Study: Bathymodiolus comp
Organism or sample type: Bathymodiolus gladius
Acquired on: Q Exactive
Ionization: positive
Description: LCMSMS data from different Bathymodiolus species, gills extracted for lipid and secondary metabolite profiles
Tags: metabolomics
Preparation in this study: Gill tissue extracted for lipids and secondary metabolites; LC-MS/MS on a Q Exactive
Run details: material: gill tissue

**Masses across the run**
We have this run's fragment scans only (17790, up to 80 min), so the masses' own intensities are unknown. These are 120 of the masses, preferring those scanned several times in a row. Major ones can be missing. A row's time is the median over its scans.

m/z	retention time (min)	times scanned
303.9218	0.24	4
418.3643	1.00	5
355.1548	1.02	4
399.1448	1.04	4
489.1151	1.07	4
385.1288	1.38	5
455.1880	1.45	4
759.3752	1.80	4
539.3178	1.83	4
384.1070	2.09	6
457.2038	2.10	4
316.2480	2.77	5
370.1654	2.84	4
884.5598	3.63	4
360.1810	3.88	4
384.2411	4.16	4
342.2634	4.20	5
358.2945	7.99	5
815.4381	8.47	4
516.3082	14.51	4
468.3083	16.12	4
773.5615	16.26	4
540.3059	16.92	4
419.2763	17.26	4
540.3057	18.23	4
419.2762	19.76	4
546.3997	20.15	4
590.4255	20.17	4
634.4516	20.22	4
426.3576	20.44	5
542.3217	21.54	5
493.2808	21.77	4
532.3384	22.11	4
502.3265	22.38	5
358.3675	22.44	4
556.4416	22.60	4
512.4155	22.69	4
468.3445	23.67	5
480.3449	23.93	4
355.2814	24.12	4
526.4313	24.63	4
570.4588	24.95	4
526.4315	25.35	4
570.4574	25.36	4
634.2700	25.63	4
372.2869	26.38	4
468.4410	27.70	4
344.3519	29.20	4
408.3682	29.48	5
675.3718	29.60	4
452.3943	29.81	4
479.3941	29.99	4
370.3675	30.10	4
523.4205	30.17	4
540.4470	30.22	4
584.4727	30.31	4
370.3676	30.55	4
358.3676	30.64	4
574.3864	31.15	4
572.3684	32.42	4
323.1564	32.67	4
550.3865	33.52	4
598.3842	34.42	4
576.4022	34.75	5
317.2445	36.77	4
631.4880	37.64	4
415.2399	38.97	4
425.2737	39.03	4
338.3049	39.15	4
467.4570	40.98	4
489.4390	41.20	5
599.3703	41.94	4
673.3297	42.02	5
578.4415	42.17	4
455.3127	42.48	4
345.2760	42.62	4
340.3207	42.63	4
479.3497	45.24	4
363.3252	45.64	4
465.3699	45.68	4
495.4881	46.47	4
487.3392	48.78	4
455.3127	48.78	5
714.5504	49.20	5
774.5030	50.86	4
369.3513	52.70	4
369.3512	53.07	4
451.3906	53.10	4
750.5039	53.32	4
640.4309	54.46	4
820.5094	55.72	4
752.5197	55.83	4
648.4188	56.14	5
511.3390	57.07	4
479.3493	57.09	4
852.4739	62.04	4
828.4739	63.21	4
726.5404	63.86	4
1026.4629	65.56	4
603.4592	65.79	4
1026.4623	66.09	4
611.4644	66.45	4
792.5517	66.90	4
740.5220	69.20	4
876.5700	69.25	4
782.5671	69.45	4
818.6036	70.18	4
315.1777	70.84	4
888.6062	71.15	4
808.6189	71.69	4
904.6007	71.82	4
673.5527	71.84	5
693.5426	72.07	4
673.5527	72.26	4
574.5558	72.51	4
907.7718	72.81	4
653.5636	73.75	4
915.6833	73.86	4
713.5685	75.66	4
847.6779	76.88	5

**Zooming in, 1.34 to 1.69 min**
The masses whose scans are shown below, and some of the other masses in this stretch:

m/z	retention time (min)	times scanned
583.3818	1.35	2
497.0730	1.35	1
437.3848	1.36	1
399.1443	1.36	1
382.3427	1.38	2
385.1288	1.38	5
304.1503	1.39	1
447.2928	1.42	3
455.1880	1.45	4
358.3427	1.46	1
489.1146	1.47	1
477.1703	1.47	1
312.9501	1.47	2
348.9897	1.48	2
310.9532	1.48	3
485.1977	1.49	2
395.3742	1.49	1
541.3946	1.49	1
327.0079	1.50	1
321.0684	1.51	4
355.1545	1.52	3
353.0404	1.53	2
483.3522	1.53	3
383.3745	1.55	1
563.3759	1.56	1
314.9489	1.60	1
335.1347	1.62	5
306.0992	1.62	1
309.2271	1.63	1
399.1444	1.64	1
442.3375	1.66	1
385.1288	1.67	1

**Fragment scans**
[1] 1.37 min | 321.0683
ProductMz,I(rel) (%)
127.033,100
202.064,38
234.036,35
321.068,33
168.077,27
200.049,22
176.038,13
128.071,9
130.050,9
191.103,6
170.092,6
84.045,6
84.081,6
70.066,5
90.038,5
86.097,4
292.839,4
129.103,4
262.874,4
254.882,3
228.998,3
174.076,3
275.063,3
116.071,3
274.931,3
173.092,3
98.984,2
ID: Likely formula C10H16N4O4S2 ([M+H]+, ion C10H17N4O4S2+). Class: Carboxylic acids and derivatives.
Annotated peaks: 70.066 C4H8N+; 84.045 C4H6NO+; 84.081 C5H10N+; 86.097 C5H12N+; 90.038 C3H8NS+; 127.033 C5H7N2S+; 128.071 C6H10NO2+; 130.050 C5H8NO3+; 168.077 C7H10N3O2+; 170.092 C7H12N3O2+; 176.038 C6H10NO3S+; 191.103 C7H15N2O4+; 200.049 C7H10N3O2S+; 202.064 C7H12N3O2S+; 234.036 C7H12N3O2S2+; 321.068 C10H17N4O4S2+ (precursor)
Candidates for C10H16N4O4S2 [M+H]+, with the chance of each: 21% Cn1cnc(SSCC(N)C(=O)O)c1CC(N)C(=O)O (in silico); 79% something else

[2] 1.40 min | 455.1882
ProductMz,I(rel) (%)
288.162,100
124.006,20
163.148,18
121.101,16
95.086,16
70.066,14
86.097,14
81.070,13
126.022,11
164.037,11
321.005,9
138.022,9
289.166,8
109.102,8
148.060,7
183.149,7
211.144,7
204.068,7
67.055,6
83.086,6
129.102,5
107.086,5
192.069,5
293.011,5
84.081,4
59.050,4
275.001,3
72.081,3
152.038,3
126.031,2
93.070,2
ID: By mass alone: 163.148 C12H19+, 129.102 C6H13N2O+, 121.101 C9H13+, 109.102 C8H13+, 107.086 C8H11+, 95.086 C7H11+, 86.097 C5H12N+, 83.086 C6H11+, 81.070 C6H9+, 70.066 C4H8N+, 67.055 C5H7+. No confident formula. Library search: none.

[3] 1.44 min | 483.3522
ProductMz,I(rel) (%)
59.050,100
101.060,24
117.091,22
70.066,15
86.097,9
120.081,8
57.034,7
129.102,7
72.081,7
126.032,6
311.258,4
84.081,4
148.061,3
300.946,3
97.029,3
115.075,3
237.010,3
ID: By mass alone: 129.102 C6H13N2O+, 120.081 C8H10N+, 117.091 C6H13O2+, 101.060 C5H9O2+, 86.097 C5H12N+, 72.081 C4H10N+, 70.066 C4H8N+, 57.034 C3H5O+. No confident formula. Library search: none.

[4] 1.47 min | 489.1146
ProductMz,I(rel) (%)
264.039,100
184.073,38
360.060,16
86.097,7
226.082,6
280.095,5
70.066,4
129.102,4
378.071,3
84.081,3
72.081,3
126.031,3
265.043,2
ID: C14H26N4O11P2, seen as [M+H]+. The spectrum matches Citicoline, C[N+](C)(C)CCOP(=O)([O-])OP(=O)(O)OCC1OC(n2ccc(N)nc2=O)C(O)C1O (MSI level 2). Class: Nucleosides, nucleotides, and analogues > Pyrimidine nucleotides.
Annotated peaks: 86.097 C5H12N+; 226.082 C9H12N3O4+ (*CC1OC(n2ccc(N)nc2=O)C(O)C1O); 280.095 C10H19NO6P+

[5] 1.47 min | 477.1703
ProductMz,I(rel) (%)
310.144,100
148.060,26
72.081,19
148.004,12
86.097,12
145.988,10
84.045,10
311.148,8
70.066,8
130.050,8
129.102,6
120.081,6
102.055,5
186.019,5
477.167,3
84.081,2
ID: By mass alone: 130.050 C5H8NO3+, 129.102 C6H13N2O+, 120.081 C8H10N+, 86.097 C5H12N+, 84.045 C4H6NO+, 72.081 C4H10N+, 70.066 C4H8N+. No confident formula. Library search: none.

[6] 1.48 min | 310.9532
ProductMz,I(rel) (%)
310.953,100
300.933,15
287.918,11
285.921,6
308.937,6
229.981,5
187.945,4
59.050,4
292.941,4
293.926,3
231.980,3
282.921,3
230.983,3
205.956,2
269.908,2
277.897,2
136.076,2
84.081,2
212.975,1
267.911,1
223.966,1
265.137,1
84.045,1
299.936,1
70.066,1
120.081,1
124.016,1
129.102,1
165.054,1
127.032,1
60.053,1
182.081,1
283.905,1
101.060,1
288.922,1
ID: By mass alone: 101.060 C5H9O2+, 84.081 C5H10N+, 84.045 C4H6NO+, 70.066 C4H8N+. No confident formula. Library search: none.

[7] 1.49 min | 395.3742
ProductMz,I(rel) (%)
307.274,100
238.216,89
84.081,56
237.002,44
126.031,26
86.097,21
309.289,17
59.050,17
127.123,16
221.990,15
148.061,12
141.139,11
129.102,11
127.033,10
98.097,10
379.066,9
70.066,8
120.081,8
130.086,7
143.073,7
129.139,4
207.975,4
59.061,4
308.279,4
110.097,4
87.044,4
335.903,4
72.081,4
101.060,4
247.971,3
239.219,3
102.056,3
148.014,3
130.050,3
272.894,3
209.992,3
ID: By mass alone: 141.139 C8H17N2+, 130.086 C6H12NO2+, 129.102 C6H13N2O+, 127.123 C7H15N2+, 120.081 C8H10N+, 98.097 C6H12N+, 86.097 C5H12N+, 84.081 C5H10N+, 70.066 C4H8N+. Commonly read as 86.097 (leucine or isoleucine immonium), 84.081 (lysine or pipecolate immonium), though other structures fit. No confident formula. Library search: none.

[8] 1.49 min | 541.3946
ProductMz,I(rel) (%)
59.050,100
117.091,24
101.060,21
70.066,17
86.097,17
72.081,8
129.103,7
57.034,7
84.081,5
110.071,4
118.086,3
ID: By mass alone: 129.103 C6H13N2O+, 117.091 C6H13O2+, 101.060 C5H9O2+, 86.097 C5H12N+, 84.081 C5H10N+, 72.081 C4H10N+, 70.066 C4H8N+, 57.034 C3H5O+. Commonly read as 86.097 (leucine or isoleucine immonium), 70.066 (proline immonium), though other structures fit. No confident formula. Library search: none.

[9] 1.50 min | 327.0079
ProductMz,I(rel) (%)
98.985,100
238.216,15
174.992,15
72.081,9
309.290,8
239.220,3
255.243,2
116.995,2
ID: Best ion formula, uncertain: C9H19Cl3O4P+.

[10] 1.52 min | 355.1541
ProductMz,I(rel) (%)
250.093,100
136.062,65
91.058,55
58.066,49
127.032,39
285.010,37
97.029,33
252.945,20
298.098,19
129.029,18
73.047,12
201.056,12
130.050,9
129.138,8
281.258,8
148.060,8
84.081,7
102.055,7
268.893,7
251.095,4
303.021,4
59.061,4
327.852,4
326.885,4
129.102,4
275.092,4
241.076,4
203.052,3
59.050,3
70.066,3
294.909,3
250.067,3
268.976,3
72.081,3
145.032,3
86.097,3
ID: The ion is C14H23N6O3S+. Class: 5'-deoxyribonucleosides.
Annotated peaks: 58.066 C3H8N+; 84.081 C5H10N+; 91.058 C4H11S+; 97.029 C5H5O2+; 102.055 C4H8NO2+; 127.032 C5H7N2S+; 129.138 C7H17N2+; 130.050 C5H8NO3+; 136.062 C5H6N5+; 298.098 C11H16N5O3S+

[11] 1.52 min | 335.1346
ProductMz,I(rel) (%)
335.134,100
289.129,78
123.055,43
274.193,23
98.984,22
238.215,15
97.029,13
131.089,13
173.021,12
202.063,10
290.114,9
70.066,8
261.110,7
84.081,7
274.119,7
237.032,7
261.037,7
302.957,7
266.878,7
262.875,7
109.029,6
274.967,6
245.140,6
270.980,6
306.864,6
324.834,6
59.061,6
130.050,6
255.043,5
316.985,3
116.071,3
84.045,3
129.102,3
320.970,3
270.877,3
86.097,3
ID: Precursor loses CH3NO to 290.114, CH2O2 to 289.129. By mass alone: 130.050 C5H8NO3+, 123.055 C6H7N2O+, 109.029 C6H5O2+, 97.029 C5H5O2+, 84.081 C5H10N+, 70.066 C4H8N+, 59.061 C2H7N2+. Ranked ion formulas (unconfirmed): C15H19N4O5+, score 0.33. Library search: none.

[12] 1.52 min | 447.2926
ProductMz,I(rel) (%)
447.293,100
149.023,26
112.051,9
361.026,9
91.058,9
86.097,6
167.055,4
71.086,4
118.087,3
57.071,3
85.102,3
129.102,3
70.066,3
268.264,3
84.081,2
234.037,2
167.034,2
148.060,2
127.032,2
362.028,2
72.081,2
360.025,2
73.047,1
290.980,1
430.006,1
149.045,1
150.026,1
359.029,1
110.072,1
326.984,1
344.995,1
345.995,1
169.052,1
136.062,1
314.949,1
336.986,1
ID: By mass alone: 149.023 C8H5O3+, 129.102 C6H13N2O+, 118.087 C5H12NO2+, 112.051 C4H6N3O+, 86.097 C5H12N+, 85.102 C6H13+, 84.081 C5H10N+, 72.081 C4H10N+, 71.086 C5H11+, 70.066 C4H8N+, 57.071 C4H9+. Commonly read as 149.023 (phthalate), 86.097 (leucine or isoleucine immonium), though other structures fit. No confident formula. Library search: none.

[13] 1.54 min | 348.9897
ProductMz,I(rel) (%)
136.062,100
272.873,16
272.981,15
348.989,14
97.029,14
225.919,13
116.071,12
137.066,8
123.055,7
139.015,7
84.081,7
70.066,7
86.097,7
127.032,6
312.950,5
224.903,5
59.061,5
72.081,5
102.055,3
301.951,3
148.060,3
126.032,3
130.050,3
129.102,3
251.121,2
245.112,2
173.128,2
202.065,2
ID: Best ion formula, uncertain: C9H18Cl3NaO4P+. Another ion of the same compound would help confirm this.

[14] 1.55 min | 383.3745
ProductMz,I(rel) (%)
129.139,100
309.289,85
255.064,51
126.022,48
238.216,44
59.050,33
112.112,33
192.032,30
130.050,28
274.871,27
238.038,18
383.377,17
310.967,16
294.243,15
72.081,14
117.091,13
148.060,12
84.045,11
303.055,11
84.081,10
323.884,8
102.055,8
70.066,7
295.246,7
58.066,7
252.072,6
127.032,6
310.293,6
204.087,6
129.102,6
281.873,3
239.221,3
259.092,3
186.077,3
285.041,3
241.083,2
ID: Best ion formula, uncertain: C22H47N4O+.

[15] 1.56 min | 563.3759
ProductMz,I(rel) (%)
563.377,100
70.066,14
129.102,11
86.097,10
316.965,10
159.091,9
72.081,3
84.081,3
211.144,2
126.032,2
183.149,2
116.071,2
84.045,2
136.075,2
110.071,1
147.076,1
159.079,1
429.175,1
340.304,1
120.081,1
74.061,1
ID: By mass alone: 147.076 C5H11N2O3+, 129.102 C6H13N2O+, 120.081 C8H10N+, 116.071 C5H10NO2+, 110.071 C5H8N3+, 86.097 C5H12N+, 84.081 C5H10N+, 84.045 C4H6NO+, 74.061 C3H8NO+, 72.081 C4H10N+, 70.066 C4H8N+. Commonly read as 86.097 (leucine or isoleucine immonium), 84.081 (lysine or pipecolate immonium), 70.066 (proline immonium), though other structures fit. No confident formula. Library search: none.

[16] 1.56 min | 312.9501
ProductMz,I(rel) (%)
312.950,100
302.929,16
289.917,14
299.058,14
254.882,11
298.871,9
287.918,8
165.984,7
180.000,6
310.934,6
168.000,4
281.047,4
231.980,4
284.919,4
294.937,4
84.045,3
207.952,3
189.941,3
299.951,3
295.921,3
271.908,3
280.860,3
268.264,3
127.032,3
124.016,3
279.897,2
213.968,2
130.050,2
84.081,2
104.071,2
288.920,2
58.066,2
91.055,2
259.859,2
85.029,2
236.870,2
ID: Precursor loses C2H4 to 284.919. By mass alone: 104.071 C4H10NO2+, 91.055 C7H7+, 85.029 C4H5O2+, 84.081 C5H10N+, 84.045 C4H6NO+, 58.066 C3H8N+. Commonly read as 84.045 (glutamate or glutamine fragment), though other structures fit. No confident formula. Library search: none.

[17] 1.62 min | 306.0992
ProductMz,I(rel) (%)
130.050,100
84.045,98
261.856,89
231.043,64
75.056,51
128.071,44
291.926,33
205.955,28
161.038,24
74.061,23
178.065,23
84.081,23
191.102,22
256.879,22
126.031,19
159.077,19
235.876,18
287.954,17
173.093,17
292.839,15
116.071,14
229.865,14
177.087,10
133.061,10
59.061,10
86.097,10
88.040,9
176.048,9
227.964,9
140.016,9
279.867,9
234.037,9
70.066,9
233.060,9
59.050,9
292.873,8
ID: By mass alone: 130.050 C5H8NO3+, 128.071 C6H10NO2+, 116.071 C5H10NO2+, 88.040 C3H6NO2+, 86.097 C5H12N+, 84.081 C5H10N+, 84.045 C4H6NO+, 75.056 C2H7N2O+, 74.061 C3H8NO+, 70.066 C4H8N+, 59.061 C2H7N2+. Commonly read as 84.081 (lysine or pipecolate immonium), 84.045 (glutamate or glutamine fragment), though other structures fit. No confident formula. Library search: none.

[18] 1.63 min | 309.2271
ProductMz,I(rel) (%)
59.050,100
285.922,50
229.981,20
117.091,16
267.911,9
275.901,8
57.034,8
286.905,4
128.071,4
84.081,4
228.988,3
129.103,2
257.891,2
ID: Likely formula C15H32O6 ([M+H]+, ion C15H33O6+). Class: Organooxygen compounds. A better scan would help confirm this.
Annotated peaks: 57.034 C3H5O+; 59.050 C3H7O+; 117.091 C6H13O2+

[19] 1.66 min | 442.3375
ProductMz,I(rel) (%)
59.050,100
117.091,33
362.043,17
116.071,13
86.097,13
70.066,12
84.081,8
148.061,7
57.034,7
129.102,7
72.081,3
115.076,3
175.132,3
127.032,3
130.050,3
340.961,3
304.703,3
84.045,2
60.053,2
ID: [M+NH4]+ of C21H44O8, probably PPG (7), CC(O)COC(C)COC(C)COC(C)COC(C)COC(C)COC(C)CO. Class: Organooxygen compounds.
Annotated peaks: 57.034 C3H5O+; 59.050 C3H7O+; 117.091 C6H13O2+
Candidates for C21H44O8 [M+NH4]+, with the chance of each: 73% PPG (7), CC(O)COC(C)COC(C)COC(C)COC(C)COC(C)COC(C)CO; 27% something else

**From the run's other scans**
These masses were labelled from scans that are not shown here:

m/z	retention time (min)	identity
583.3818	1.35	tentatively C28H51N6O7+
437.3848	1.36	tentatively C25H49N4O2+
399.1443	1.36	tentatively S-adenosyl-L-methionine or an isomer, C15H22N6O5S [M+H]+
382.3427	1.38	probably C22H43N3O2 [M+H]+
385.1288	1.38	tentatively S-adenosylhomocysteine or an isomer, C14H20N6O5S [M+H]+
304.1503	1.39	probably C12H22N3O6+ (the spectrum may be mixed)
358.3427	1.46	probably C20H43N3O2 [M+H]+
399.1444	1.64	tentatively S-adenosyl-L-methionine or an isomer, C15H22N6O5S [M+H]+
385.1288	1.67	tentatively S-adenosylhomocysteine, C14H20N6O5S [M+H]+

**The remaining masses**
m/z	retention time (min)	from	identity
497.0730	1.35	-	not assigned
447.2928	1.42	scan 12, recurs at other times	not assigned (perhaps background, or a peak's tail)
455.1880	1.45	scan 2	not assigned
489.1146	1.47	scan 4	putatively Citicoline, C14H26N4O11P2 [M+H]+
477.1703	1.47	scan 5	not assigned
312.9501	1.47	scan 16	not assigned
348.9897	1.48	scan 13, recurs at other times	tentatively C9H18Cl3NaO4P+ (perhaps background, or a peak's tail)
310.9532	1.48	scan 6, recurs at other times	not assigned (perhaps background, or a peak's tail)
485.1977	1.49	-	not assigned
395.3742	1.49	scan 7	not assigned
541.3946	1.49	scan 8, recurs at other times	not assigned (perhaps background, or a peak's tail)
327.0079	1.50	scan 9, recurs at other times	tentatively C9H19Cl3O4P+ (perhaps background, or a peak's tail)
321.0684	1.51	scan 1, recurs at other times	probably C10H16N4O4S2 [M+H]+ (perhaps background, or a peak's tail)
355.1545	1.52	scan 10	C14H23N6O3S+
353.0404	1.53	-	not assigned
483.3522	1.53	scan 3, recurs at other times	not assigned (perhaps background, or a peak's tail)
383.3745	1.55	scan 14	tentatively C22H47N4O+
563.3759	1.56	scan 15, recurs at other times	not assigned (perhaps background, or a peak's tail)
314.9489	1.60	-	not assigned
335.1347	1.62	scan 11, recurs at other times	not assigned (perhaps background, or a peak's tail)
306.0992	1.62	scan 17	not assigned
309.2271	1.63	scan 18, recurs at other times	probably C15H32O6 [M+H]+ (perhaps background, or a peak's tail)
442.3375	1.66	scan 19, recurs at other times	likely PPG (7), C21H44O8 [M+NH4]+, usually a lab contaminant (perhaps background, or a peak's tail)